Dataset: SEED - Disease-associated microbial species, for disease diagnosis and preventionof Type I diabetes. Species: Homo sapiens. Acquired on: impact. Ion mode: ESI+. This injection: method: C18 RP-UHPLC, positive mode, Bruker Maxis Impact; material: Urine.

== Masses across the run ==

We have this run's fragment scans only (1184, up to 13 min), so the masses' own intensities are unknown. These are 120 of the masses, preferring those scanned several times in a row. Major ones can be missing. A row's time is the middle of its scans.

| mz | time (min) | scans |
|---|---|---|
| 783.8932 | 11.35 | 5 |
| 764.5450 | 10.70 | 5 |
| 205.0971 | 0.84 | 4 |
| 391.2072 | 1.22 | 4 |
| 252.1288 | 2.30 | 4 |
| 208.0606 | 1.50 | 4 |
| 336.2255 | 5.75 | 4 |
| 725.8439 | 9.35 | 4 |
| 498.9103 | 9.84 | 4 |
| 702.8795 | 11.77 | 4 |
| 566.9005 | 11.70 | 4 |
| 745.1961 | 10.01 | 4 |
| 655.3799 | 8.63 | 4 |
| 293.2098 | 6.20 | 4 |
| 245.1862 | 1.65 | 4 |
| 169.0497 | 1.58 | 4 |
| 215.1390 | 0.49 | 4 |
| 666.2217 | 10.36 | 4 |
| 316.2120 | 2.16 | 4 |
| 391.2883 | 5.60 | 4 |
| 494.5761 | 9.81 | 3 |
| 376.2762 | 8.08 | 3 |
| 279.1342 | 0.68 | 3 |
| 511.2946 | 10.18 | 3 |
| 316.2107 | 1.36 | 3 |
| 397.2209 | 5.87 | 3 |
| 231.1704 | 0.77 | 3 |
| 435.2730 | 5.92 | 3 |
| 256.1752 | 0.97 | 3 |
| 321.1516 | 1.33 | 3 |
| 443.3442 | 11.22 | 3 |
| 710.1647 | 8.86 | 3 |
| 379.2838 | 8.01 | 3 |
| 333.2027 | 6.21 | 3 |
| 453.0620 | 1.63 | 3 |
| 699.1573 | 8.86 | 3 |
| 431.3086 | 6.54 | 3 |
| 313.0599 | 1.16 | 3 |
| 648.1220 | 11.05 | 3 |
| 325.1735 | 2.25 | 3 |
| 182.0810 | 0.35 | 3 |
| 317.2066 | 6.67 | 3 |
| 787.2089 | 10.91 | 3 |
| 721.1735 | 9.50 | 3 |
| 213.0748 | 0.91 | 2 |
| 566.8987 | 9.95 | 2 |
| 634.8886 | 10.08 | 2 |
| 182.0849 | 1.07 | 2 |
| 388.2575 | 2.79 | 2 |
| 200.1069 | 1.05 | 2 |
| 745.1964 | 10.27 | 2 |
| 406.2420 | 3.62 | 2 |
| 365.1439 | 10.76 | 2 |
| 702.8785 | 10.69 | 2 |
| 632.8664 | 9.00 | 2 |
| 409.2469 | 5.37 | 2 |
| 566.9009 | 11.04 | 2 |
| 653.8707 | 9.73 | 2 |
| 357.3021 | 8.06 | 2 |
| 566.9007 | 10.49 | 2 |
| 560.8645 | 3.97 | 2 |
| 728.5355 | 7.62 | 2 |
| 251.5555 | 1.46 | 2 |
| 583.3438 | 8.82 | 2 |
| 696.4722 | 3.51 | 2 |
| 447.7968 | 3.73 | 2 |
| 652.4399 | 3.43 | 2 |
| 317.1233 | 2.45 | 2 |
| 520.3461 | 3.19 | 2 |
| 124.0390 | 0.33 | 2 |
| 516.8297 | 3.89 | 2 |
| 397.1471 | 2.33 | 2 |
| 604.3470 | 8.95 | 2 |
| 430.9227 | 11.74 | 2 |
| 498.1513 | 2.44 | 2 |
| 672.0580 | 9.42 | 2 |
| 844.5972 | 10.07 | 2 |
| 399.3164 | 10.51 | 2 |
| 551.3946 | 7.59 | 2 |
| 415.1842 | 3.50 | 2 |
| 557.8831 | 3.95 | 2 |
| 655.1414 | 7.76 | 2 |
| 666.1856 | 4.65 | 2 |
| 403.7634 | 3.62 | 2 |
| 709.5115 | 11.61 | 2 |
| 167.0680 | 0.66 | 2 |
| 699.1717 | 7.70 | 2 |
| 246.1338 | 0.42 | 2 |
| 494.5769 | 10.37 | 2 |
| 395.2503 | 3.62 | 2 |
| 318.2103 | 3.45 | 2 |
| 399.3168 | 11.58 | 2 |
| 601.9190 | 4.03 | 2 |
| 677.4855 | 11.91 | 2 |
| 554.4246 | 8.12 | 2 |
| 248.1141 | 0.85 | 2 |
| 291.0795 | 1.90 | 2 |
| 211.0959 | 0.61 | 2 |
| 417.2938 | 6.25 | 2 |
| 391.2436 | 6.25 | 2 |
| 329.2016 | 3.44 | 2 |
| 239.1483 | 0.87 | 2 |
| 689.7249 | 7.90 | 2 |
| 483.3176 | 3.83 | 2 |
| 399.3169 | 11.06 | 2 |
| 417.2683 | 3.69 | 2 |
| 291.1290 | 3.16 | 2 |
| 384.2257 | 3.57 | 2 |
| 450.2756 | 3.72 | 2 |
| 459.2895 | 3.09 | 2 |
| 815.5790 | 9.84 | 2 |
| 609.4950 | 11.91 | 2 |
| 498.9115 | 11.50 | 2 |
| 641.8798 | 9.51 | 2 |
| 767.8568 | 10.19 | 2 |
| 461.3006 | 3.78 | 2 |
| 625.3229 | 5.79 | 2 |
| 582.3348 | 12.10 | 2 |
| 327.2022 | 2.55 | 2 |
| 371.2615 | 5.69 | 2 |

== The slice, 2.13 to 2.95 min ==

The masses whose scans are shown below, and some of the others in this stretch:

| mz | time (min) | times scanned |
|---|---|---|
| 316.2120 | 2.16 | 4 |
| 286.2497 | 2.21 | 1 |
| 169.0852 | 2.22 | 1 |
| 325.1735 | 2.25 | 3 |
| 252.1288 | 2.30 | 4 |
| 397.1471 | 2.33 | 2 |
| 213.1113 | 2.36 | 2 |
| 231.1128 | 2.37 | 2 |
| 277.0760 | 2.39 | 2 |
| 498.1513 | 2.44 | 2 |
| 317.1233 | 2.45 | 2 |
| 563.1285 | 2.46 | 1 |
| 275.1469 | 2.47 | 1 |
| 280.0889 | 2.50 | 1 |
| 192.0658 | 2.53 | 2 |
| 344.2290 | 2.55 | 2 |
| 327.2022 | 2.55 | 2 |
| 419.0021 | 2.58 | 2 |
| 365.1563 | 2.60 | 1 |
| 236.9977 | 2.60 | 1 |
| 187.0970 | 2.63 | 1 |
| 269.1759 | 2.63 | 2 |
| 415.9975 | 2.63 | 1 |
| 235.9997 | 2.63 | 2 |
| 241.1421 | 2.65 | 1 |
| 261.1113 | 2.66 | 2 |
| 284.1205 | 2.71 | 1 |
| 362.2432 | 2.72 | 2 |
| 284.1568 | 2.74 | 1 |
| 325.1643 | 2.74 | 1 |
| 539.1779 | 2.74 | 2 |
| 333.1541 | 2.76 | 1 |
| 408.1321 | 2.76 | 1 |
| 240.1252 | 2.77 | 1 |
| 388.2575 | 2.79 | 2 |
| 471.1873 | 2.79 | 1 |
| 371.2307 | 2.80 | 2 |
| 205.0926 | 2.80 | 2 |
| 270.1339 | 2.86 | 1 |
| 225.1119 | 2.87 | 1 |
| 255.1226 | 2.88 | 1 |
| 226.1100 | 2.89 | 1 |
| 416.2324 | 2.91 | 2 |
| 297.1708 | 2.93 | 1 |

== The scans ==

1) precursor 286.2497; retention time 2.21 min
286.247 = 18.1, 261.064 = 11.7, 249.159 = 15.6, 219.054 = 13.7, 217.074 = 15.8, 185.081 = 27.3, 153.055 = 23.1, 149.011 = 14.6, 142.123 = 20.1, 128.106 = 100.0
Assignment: Ion formula probably C15H32N3O2+.

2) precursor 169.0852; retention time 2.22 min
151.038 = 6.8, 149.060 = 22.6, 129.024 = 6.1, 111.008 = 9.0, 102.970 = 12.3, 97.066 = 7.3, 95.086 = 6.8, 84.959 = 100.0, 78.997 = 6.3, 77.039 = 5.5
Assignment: Ion formula probably C9H13O3+. Much of the strong signal is not assigned to this ion.

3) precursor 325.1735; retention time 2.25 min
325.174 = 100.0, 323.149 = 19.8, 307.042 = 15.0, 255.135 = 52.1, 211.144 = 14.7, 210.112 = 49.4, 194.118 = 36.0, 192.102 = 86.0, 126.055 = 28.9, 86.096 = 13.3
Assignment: Reads as calcium adduct ion (CaC16H31NOS+).

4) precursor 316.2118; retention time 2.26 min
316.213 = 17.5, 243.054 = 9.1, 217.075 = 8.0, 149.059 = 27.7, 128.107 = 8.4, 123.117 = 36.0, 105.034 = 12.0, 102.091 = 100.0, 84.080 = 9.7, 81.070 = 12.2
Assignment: Ion C16H30NO5+, likely [M+H]+ of C16H29NO5; structure open. Likely class: Fatty Acyls.
Candidates for C16H29NO5 [M+H]+, with the chance of each: COC(=O)CCC(=O)OCCN1C(C)(C)CC(O)CC1(C)C: 0.21 | COC(=O)CCC(=O)OC1CC(C)(C)N(CCO)C(C)(C)C1 (in silico): 0.06 | something else: 0.73
Peak assignments: 81.070 C6H9+ | 84.080 C5H10N+ | 102.091 C5H12NO+ | 105.034 C7H5O+ | 123.117 C9H15+ | 128.107 C7H14NO+ | 149.059 C9H9O2+ | 316.213 C16H30NO5+ (precursor)

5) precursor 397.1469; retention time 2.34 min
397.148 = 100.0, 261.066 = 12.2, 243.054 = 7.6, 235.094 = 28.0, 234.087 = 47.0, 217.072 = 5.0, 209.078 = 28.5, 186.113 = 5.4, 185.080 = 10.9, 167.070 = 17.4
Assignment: Ion formula probably C17H26NaO9+.
Peak assignments: 167.070 C9H11O3+ | 209.078 C9H14NaO4+ | 217.072 C9H13O6+ | 235.094 C11H16NaO4+ | 397.148 C17H26NaO9+ (precursor)

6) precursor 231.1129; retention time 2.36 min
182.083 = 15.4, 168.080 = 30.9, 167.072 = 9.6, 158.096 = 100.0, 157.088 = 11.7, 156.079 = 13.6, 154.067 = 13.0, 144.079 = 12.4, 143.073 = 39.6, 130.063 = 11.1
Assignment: C13H14N2O2, [M+H]+: Tetrahydroharman-3-carboxylic acid or an isomer (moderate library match). CC1NC(C(=O)O)Cc2c1[nH]c1ccccc21.
Peak assignments: 130.063 C9H8N+ | 154.067 C11H8N+ (loss of C2H7NO2) | 156.079 C11H10N+ (loss of C2H5NO2) | 158.096 C11H12N+ (loss of C2H3NO2) | 168.080 C12H10N+ (loss of CH5NO2)

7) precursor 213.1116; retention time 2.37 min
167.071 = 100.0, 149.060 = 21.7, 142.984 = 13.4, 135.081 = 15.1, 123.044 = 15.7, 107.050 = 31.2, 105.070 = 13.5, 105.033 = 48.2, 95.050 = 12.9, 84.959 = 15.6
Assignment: Ion C11H17O4+, likely [M+H]+ of C11H16O4; structure open.
Candidates for C11H16O4 [M+H]+, with the chance of each: 4-(3-hydroxypropyl)-2,6-dimethoxyphenol, COc1cc(CCCO)cc(OC)c1O: 0.10 | 2-[2-hydroxyethoxy(phenyl)methoxy]ethanol, OCCOC(OCCO)c1ccccc1: 0.04 | something else: 0.86
Peak assignments: 95.050 C6H7O+ | 105.033 C7H5O+ | 105.070 C8H9+ | 107.050 C7H7O+ | 123.044 C7H7O2+ (loss of C4H10O2) | 135.081 C9H11O+ (loss of C2H6O3) | 149.060 C9H9O2+ | 167.071 C9H11O3+ (loss of C2H6O)

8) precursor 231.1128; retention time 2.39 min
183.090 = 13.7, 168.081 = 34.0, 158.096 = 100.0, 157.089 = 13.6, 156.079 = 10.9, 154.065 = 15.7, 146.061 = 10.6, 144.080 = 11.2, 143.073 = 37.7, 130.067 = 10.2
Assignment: [M+H]+ of C13H14N2O2. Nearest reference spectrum Tetrahydroharman-3-carboxylic acid, CC1NC(C(=O)O)Cc2c1[nH]c1ccccc21; the fit is partial, so an isomer is as likely.
Peak assignments: 130.067 C9H8N+ | 144.080 C10H10N+ (loss of C3H5NO2) | 146.061 C9H8NO+ (loss of C4H7NO) | 154.065 C11H8N+ (loss of C2H7NO2) | 156.079 C11H10N+ (loss of C2H5NO2) | 158.096 C11H12N+ (loss of C2H3NO2) | 168.081 C12H10N+ (loss of CH5NO2)

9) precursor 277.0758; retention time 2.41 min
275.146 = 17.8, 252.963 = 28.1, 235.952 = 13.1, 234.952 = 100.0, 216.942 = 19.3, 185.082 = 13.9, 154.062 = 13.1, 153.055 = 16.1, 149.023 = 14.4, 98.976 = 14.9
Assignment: Composition C12H13N4O2S+; not identified further. This scan alone may not settle the call. Much of the strong signal is not assigned to this ion.

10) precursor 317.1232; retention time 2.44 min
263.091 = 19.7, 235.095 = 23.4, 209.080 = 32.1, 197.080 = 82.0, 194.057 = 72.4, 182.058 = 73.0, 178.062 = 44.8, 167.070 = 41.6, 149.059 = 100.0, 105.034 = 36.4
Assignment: Ion C14H21O8+, likely [M+H]+ of C14H20O8; structure open. This scan alone may not settle the call.
Peak assignments: 105.034 C7H5O+ | 149.059 C9H9O2+ | 167.070 C9H11O3+ | 197.080 C10H13O4+ | 209.080 C11H13O4+ | 235.095 C13H15O4+ | 263.091 C14H15O5+ (loss of 3 H2O)

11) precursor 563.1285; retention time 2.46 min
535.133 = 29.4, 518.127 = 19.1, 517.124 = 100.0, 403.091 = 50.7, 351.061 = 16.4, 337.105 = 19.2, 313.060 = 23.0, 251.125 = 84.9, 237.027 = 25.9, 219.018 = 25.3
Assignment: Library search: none. No formula scored well. Mass differences fit CO to 535.133, CH2O2 to 517.124.

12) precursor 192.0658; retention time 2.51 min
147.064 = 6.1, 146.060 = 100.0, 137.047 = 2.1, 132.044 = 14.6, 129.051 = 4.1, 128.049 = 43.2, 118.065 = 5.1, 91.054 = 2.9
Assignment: Level 2: (2-oxo-2,3-dihydro-1H-indol-3-yl)acetic acid | C10H9NO3 | [M+H]+ | c1ccc2c(c1)N=C(O)C2CC(=O)O Alternative with the same formula: 2-oxo-1,2,3,4-tetrahydroquinoline-4-carboxylic acid (O=C1CC(C(=O)O)c2ccccc2N1).
Peak assignments: 91.054 C7H7+ | 118.065 C8H8N+ (loss of C2H2O3) | 128.049 C9H6N+ (loss of CH2O2 + H2O) | 132.044 C8H6NO+ (loss of C2H4O2) | 146.060 C9H8NO+ (loss of CH2O2)

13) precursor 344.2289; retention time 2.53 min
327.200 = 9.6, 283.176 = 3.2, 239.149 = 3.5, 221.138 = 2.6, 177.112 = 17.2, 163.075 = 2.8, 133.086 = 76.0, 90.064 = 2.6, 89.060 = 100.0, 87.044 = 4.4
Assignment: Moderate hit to heptaethylene glycol, OCCOCCOCCOCCOCCOCCOCCO; C14H30O8 as [M+NH4]+. The formula is firmer than the structure. (Organic oxygen compounds > Organooxygen compounds).
Peak assignments: 87.044 C4H7O2+ | 89.060 C4H9O2+ | 133.086 C6H13O3+

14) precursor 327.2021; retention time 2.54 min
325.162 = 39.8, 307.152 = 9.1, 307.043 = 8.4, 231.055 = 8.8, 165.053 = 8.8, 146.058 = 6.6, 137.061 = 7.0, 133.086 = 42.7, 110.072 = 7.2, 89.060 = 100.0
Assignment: Elutes with scan 13, and together they fit one molecule, C14H30O8, as [M+NH4]+ there and [M+H]+ here. Tentatively heptaethylene glycol, OCCOCCOCCOCCOCCOCCOCCO (C14H30O8, [M+H]+).
Candidates for C14H30O8 [M+H]+, with the chance of each: heptaethylene glycol, OCCOCCOCCOCCOCCOCCOCCO: 0.69 | something else: 0.31
Peak assignments: 89.060 C4H9O2+ | 133.086 C6H13O3+ | 137.061 C8H9O2+ | 165.053 C9H9O3+

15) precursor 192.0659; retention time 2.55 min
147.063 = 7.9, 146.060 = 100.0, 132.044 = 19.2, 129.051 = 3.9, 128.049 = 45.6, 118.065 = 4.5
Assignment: (2-oxo-2,3-dihydro-1H-indol-3-yl)acetic acid, C10H9NO3, [M+H]+, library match (level 2). SMILES c1ccc2c(c1)C(CC(=O)O)C(O)=N2 Alternative with the same formula: 2-oxo-1,2,3,4-tetrahydroquinoline-4-carboxylic acid (O=C1CC(C(=O)O)c2ccccc2N1).
Peak assignments: 118.065 C8H8N+ (loss of C2H2O3) | 128.049 C9H6N+ (loss of CH2O2 + H2O) | 132.044 C8H6NO+ (loss of C2H4O2) | 146.060 C9H8NO+ (loss of CH2O2)

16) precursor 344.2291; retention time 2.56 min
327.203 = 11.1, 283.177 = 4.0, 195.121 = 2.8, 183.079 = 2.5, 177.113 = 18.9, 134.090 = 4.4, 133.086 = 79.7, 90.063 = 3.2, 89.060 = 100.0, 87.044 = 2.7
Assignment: C14H30O8, [M+NH4]+: heptaethylene glycol or an isomer (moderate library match). C(COCCOCCOCCOCCOCCO)OCCO.
Peak assignments: 87.044 C4H7O2+ | 89.060 C4H9O2+ | 133.086 C6H13O3+ | 195.121 C8H19O5+

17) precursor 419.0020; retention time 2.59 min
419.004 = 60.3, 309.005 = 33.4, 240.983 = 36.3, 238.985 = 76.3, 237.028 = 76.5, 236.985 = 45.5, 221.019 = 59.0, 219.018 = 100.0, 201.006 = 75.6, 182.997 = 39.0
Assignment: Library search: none. No formula scored well.

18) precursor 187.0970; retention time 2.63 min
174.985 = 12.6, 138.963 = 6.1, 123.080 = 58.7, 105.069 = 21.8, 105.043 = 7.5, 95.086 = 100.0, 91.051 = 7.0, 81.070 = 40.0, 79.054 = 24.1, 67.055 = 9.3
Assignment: Ion C9H15O4+, likely [M+H]+ of C9H14O4; structure open.
Peak assignments: 67.055 C5H7+ | 79.054 C6H7+ | 81.070 C6H9+ | 95.086 C7H11+ (loss of C2H4O4) | 105.069 C8H9+ | 123.080 C8H11O+ (loss of CH2O2 + H2O)

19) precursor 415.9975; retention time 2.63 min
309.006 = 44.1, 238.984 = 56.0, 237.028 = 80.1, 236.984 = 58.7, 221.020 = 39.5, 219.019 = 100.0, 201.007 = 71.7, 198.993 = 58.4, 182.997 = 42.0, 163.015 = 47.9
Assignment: Likely metal adduct ion.

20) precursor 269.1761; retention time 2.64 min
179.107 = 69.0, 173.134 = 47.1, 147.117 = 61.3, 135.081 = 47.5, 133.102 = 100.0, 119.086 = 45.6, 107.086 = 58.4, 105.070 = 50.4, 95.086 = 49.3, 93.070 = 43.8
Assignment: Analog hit: artemisinin | CC1CCC2C(C)C(=O)OC3OC4(C)CCC1C32OO4 | [M+H]+ | delta -13.9793 | +H2 -O. So [M+H]+ of C15H24O4. Treat the relationship as a lead only.
Peak assignments: 93.070 C7H9+ | 95.086 C7H11+ | 105.070 C8H9+ | 107.086 C8H11+ | 119.086 C9H11+ | 133.102 C10H13+ | 135.081 C9H11O+ | 147.117 C11H15+ | 173.134 C13H17+ | 179.107 C11H15O2+ (loss of C4H10O2)

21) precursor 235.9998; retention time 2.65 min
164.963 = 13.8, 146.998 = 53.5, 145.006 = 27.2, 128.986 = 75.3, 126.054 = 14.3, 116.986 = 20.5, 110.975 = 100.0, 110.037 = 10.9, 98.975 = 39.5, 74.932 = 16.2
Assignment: Reads as calcium adduct ion (CaC6H11NO4Cl+).

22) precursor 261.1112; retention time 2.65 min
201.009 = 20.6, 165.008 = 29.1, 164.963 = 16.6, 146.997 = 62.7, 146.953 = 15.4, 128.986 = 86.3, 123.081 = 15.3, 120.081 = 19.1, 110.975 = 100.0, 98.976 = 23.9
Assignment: Reads as calcium adduct ion (CaC7H22N2O4Na+).

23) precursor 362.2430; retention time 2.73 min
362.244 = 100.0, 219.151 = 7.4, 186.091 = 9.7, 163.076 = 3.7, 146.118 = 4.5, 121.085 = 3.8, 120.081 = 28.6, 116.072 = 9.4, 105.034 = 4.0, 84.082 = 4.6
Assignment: Tentatively O=C1CCCCCNC(=O)CCCCCNC(=O)CCCCCN1 (C18H33N3O3, [M+Na]+). Another ion of the same compound would help confirm this.
Peak assignments: 84.082 C5H10N+ | 105.034 C7H5O+ | 116.072 C5H10NO2+ | 120.081 C8H10N+ | 146.118 C7H16NO2+ | 163.076 C10H11O2+ | 186.091 C12H12NO+ | 219.151 C13H19N2O+ | 362.244 C18H33N3NaO3+ (precursor)

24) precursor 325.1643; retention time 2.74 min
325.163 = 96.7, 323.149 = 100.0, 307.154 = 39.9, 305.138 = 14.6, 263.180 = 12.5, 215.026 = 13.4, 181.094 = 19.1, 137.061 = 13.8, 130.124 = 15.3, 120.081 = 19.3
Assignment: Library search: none. Candidate ion formulas, none certain: C11H26N4O5P+, score 0.09. Mass differences fit H2O to 307.154.

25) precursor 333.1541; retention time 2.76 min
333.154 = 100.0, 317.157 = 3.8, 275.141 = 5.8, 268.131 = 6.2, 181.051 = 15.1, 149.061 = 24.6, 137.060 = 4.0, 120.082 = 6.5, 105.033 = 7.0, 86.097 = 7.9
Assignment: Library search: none. Candidate ion formulas, none certain: C16H21N4O4+, score 0.10. Fragments with one fitting formula: 86.097 C5H12N+. Possible markers: 86.097 (leucine or isoleucine immonium).

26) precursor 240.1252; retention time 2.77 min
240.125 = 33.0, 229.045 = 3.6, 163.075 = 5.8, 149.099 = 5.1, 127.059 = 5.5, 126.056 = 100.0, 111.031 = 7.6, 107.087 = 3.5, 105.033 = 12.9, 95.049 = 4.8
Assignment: Ion C12H18NO4+, likely [M+H]+ of C12H17NO4; structure open.
Peak assignments: 95.049 C6H7O+ | 105.033 C7H5O+ | 126.056 C6H8NO2+ | 163.075 C10H11O2+ (loss of C2H7NO2) | 240.125 C12H18NO4+ (precursor)

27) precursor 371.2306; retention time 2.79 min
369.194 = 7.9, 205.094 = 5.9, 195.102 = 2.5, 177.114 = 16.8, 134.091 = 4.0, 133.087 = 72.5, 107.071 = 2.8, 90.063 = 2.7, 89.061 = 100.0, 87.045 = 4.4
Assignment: [M+H]+ of C16H34O9, probably Octaethylene glycol, OCCOCCOCCOCCOCCOCCOCCOCCO. Likely class: Organooxygen compounds.
Candidates for C16H34O9 [M+H]+, with the chance of each: Octaethylene glycol, OCCOCCOCCOCCOCCOCCOCCOCCO: 0.89 | something else: 0.11
Peak assignments: 87.045 C4H7O2+ | 89.061 C4H9O2+ (piece *CCOCCO) | 133.087 C6H13O3+ (piece *CCOCCOCCO) | 177.114 C8H17O4+ (piece *CCOCCOCCOCCO)

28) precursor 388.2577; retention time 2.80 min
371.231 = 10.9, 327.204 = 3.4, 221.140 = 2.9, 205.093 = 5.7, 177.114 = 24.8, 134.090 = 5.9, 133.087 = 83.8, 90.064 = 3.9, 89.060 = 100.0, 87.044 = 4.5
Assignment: Appears at about the same time as scan 27, and together they fit one molecule, C16H34O9, as [M+H]+ there and [M+NH4]+ here. [M+NH4]+ of C16H34O9: Octaethylene glycol, OCCOCCOCCOCCOCCOCCOCCOCCO. Likely class: Organooxygen compounds.
Candidates for C16H34O9 [M+NH4]+, with the chance of each: Octaethylene glycol, OCCOCCOCCOCCOCCOCCOCCOCCO: 0.93 | something else: 0.07
Peak assignments: 87.044 C4H7O2+ | 89.060 C4H9O2+ (piece *CCOCCO) | 133.087 C6H13O3+ (piece *CCOCCOCCO) | 177.114 C8H17O4+ (piece *CCOCCOCCOCCO) | 371.231 C16H35O9+ (loss of NH3)

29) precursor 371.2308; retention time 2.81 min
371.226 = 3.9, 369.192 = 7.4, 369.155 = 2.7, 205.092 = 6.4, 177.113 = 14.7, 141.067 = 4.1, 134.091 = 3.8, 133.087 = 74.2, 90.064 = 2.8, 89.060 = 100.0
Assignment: [M+H]+ of C16H34O9, probably Octaethylene glycol, OCCOCCOCCOCCOCCOCCOCCOCCO.
Candidates for C16H34O9 [M+H]+, with the chance of each: Octaethylene glycol, OCCOCCOCCOCCOCCOCCOCCOCCO: 0.89 | something else: 0.11
Peak assignments: 89.060 C4H9O2+ (piece *CCOCCO) | 133.087 C6H13O3+ (piece *CCOCCOCCO) | 177.113 C8H17O4+ (piece *CCOCCOCCOCCO) | 371.226 C16H35O9+ (precursor)

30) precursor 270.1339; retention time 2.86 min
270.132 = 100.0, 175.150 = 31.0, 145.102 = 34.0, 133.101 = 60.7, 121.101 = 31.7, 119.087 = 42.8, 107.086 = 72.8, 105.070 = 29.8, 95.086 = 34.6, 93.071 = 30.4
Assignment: Ion C13H20NO5+, likely [M+H]+ of C13H19NO5; structure open.
Peak assignments: 93.071 C7H9+ | 95.086 C7H11+ | 105.070 C8H9+ | 107.086 C8H11+ | 119.087 C9H11+ | 121.101 C9H13+ | 133.101 C10H13+ | 145.102 C11H13+ | 270.132 C13H20NO5+ (precursor)

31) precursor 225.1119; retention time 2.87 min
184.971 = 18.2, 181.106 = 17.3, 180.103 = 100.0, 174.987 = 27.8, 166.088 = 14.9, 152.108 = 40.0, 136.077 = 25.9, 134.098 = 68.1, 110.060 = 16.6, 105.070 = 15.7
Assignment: Ion formula probably C10H18NaO4+. This scan alone may not settle the call. Much of the strong signal is not assigned to this ion.

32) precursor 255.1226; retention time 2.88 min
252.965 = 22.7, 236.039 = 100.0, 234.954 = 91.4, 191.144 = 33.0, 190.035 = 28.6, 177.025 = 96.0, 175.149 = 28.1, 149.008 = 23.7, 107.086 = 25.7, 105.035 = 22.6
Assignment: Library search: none. No formula scored well.

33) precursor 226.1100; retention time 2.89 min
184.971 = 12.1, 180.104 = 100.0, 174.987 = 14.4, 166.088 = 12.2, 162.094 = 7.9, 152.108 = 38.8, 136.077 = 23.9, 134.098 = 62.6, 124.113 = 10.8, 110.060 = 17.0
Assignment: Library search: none. Candidate ion formulas, none certain: C11H16NO4+, score 0.21. Mass differences fit CH2O2 to 180.104, C2H4O2 to 166.088, C2H2O3 to 152.108. Fragments with one fitting formula: 124.113 C8H14N+.

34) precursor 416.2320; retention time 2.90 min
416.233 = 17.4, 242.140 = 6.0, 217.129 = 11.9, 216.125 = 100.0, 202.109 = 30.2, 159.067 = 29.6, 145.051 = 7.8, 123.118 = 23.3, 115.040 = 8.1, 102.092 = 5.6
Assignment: Ion C20H34NO8+, likely [M+H]+ of C20H33NO8; structure open.
Candidates for C20H33NO8 [M+H]+, with the chance of each: COC(=O)CCC(=O)OCCN1C(C)(C)CC(OC(=O)CCC(=O)O)CC1(C)C (in silico): 0.17 | something else: 0.83
Peak assignments: 102.092 C5H12NO+ | 115.040 C5H7O3+ | 123.118 C9H15+ | 202.109 C9H16NO4+ | 216.125 C10H18NO4+ | 242.140 C12H20NO4+ | 416.233 C20H34NO8+ (precursor)

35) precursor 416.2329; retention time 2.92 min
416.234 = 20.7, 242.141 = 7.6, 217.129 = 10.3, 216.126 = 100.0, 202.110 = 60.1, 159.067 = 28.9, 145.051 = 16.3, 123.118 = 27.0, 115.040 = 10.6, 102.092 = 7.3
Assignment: Ion C20H34NO8+, likely [M+H]+ of C20H33NO8; structure open. Much of the strong signal is not assigned to this ion.

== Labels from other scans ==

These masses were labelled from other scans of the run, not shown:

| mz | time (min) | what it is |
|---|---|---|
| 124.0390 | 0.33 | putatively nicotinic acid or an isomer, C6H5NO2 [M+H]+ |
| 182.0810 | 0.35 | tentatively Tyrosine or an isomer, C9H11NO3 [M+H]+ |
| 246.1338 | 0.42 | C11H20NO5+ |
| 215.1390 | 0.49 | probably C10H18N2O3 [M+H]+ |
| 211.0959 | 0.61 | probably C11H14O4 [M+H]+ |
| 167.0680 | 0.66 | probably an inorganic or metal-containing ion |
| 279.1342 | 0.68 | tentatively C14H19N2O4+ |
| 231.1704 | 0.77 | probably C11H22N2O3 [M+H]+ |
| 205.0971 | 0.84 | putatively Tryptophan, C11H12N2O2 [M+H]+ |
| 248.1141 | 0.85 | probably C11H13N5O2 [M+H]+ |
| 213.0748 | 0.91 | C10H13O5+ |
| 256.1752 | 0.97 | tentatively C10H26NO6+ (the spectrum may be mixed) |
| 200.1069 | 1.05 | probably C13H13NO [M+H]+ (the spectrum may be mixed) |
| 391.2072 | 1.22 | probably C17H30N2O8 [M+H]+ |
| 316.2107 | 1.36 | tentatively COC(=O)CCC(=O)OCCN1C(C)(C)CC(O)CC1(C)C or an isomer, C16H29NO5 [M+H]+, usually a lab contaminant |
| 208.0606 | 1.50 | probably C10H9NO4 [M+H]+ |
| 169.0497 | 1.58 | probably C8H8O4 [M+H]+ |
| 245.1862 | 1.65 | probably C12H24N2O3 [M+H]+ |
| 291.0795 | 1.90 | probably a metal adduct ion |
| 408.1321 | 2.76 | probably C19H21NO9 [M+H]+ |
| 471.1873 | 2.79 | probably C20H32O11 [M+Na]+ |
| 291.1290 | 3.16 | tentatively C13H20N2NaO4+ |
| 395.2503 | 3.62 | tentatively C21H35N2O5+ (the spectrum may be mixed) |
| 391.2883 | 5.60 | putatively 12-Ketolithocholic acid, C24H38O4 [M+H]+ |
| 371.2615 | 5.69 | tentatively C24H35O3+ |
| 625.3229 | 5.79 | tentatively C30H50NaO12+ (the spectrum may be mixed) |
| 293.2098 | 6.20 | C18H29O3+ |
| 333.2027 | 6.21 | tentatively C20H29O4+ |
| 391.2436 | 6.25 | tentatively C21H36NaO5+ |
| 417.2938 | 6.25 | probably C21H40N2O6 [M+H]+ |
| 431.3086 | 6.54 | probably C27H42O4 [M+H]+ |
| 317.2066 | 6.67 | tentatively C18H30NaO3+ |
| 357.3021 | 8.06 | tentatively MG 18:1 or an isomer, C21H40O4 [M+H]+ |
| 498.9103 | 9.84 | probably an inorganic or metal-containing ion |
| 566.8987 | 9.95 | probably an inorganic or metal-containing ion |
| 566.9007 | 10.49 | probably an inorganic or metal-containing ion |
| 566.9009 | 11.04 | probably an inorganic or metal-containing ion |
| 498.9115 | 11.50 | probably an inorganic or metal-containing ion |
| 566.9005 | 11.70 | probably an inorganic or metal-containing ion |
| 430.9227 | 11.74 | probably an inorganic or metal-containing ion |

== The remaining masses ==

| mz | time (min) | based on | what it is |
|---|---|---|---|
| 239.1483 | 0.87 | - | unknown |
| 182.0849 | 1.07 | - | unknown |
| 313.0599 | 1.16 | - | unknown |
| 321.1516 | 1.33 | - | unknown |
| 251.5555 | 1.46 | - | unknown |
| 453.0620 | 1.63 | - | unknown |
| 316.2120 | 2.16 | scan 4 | probably C16H29NO5 [M+H]+ |
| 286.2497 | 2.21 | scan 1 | tentatively C15H32N3O2+ |
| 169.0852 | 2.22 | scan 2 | tentatively C9H13O3+ (the spectrum may be mixed) |
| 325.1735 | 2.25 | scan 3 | probably a calcium adduct ion |
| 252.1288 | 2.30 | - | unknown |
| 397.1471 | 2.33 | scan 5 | tentatively C17H26NaO9+ |
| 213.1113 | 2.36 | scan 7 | probably C11H16O4 [M+H]+ |
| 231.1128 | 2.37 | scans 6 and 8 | tentatively Tetrahydroharman-3-carboxylic acid or an isomer, C13H14N2O2 [M+H]+ |
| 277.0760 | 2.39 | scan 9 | probably C12H13N4O2S+ (the spectrum may be mixed) |
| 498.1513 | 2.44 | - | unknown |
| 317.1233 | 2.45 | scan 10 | probably C14H20O8 [M+H]+ |
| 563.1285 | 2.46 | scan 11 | unknown |
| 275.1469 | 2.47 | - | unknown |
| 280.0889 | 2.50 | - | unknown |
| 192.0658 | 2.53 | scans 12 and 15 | putatively (2-oxo-2,3-dihydro-1H-indol-3-yl)acetic acid or an isomer, C10H9NO3 [M+H]+ |
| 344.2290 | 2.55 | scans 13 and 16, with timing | probably [M+NH4]+ of the molecule that gives 327.2022 (tentatively heptaethylene glycol), usually a lab contaminant |
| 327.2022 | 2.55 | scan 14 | tentatively heptaethylene glycol, C14H30O8 [M+H]+, usually a lab contaminant |
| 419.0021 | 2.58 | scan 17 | unknown |
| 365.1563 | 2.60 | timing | probably [M+K]+ of the molecule that gives 327.2022 (tentatively heptaethylene glycol), usually a lab contaminant |
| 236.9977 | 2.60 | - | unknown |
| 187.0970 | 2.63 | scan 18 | probably C9H14O4 [M+H]+ |
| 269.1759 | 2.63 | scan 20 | probably C15H24O4 [M+H]+ |
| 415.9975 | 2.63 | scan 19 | probably a metal adduct ion |
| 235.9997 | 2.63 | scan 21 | probably a calcium adduct ion |
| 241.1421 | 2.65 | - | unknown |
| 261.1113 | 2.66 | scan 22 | probably a calcium adduct ion |
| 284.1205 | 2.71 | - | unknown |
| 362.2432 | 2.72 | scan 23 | tentatively O=C1CCCCCNC(=O)CCCCCNC(=O)CCCCCN1, C18H33N3O3 [M+Na]+, usually a lab contaminant |
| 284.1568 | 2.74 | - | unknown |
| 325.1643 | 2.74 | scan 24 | unknown |
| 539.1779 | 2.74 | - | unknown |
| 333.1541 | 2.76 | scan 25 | unknown |
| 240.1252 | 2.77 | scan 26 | probably C12H17NO4 [M+H]+ |
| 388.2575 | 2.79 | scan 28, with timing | probably [M+NH4]+ of the molecule that gives 371.2307 (likely Octaethylene glycol), usually a lab contaminant |
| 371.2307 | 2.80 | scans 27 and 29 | likely Octaethylene glycol, C16H34O9 [M+H]+, usually a lab contaminant |
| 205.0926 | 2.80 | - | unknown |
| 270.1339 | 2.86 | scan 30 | probably C13H19NO5 [M+H]+ |
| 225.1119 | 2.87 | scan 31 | tentatively C10H18NaO4+ (the spectrum may be mixed) |
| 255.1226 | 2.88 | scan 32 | unknown |
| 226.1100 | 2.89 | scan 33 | unknown |
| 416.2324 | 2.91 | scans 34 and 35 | probably C20H33NO8 [M+H]+ |
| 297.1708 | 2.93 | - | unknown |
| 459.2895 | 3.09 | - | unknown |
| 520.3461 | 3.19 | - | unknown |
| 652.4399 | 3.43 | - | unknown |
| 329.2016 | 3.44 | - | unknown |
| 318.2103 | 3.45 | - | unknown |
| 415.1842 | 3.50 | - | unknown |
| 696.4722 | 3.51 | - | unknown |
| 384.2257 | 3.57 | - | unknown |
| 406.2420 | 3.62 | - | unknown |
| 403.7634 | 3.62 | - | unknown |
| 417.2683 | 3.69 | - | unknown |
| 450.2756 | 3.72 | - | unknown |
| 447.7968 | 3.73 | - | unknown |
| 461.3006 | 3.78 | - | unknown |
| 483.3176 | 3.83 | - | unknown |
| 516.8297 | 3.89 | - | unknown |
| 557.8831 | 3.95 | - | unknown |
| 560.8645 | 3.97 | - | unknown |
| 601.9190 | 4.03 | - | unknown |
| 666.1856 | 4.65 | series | probably a PEG-type polymer or detergent, one of a series with steps of C2H4O |
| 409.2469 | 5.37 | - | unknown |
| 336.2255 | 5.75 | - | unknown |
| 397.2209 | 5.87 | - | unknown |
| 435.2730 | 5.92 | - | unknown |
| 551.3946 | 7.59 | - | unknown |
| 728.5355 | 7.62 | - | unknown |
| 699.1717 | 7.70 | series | probably a PEG-type polymer or detergent, one of a series with steps of C2H4O |
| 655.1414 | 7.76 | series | probably a PEG-type polymer or detergent, one of a series with steps of C2H4O |
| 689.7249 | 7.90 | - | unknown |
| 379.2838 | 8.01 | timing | probably [M+Na]+ of the molecule that gives 357.3021 (tentatively MG 18:1 or an isomer) |
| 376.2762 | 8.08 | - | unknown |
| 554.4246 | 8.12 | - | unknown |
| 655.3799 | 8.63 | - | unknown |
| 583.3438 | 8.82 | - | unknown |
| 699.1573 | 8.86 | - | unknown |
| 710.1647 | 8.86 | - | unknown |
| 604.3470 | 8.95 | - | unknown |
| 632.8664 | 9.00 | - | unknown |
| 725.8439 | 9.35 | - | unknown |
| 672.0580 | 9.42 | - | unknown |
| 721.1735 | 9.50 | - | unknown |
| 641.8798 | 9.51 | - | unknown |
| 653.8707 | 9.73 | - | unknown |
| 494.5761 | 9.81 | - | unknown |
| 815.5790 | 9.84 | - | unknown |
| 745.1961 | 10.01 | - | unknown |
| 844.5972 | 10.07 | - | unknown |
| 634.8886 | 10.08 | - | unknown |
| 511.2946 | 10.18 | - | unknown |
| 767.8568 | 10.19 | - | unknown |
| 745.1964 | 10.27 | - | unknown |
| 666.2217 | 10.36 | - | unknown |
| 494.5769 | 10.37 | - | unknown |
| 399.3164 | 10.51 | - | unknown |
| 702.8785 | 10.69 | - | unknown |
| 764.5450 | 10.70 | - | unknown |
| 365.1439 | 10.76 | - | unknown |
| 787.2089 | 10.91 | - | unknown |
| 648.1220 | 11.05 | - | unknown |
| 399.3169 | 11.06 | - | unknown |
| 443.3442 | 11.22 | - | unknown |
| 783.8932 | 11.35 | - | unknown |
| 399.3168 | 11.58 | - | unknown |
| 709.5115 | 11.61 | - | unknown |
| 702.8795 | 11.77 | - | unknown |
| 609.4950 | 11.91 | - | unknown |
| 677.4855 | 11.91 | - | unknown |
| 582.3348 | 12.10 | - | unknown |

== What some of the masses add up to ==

- At 2.55 min, 3 masses probably come from one molecule, tentatively heptaethylene glycol (C14H30O8), usually a lab contaminant: 327.2022 [M+H]+, 344.2290 [M+NH4]+ and 365.1563 [M+K]+.
- At 2.80 min, 2 masses probably come from one molecule, likely Octaethylene glycol (C16H34O9), usually a lab contaminant: 371.2307 [M+H]+ and 388.2575 [M+NH4]+.
- At 8.06 min, 2 masses probably come from one molecule, tentatively MG 18:1 or an isomer (C21H40O4): 357.3021 [M+H]+ and 379.2838 [M+Na]+.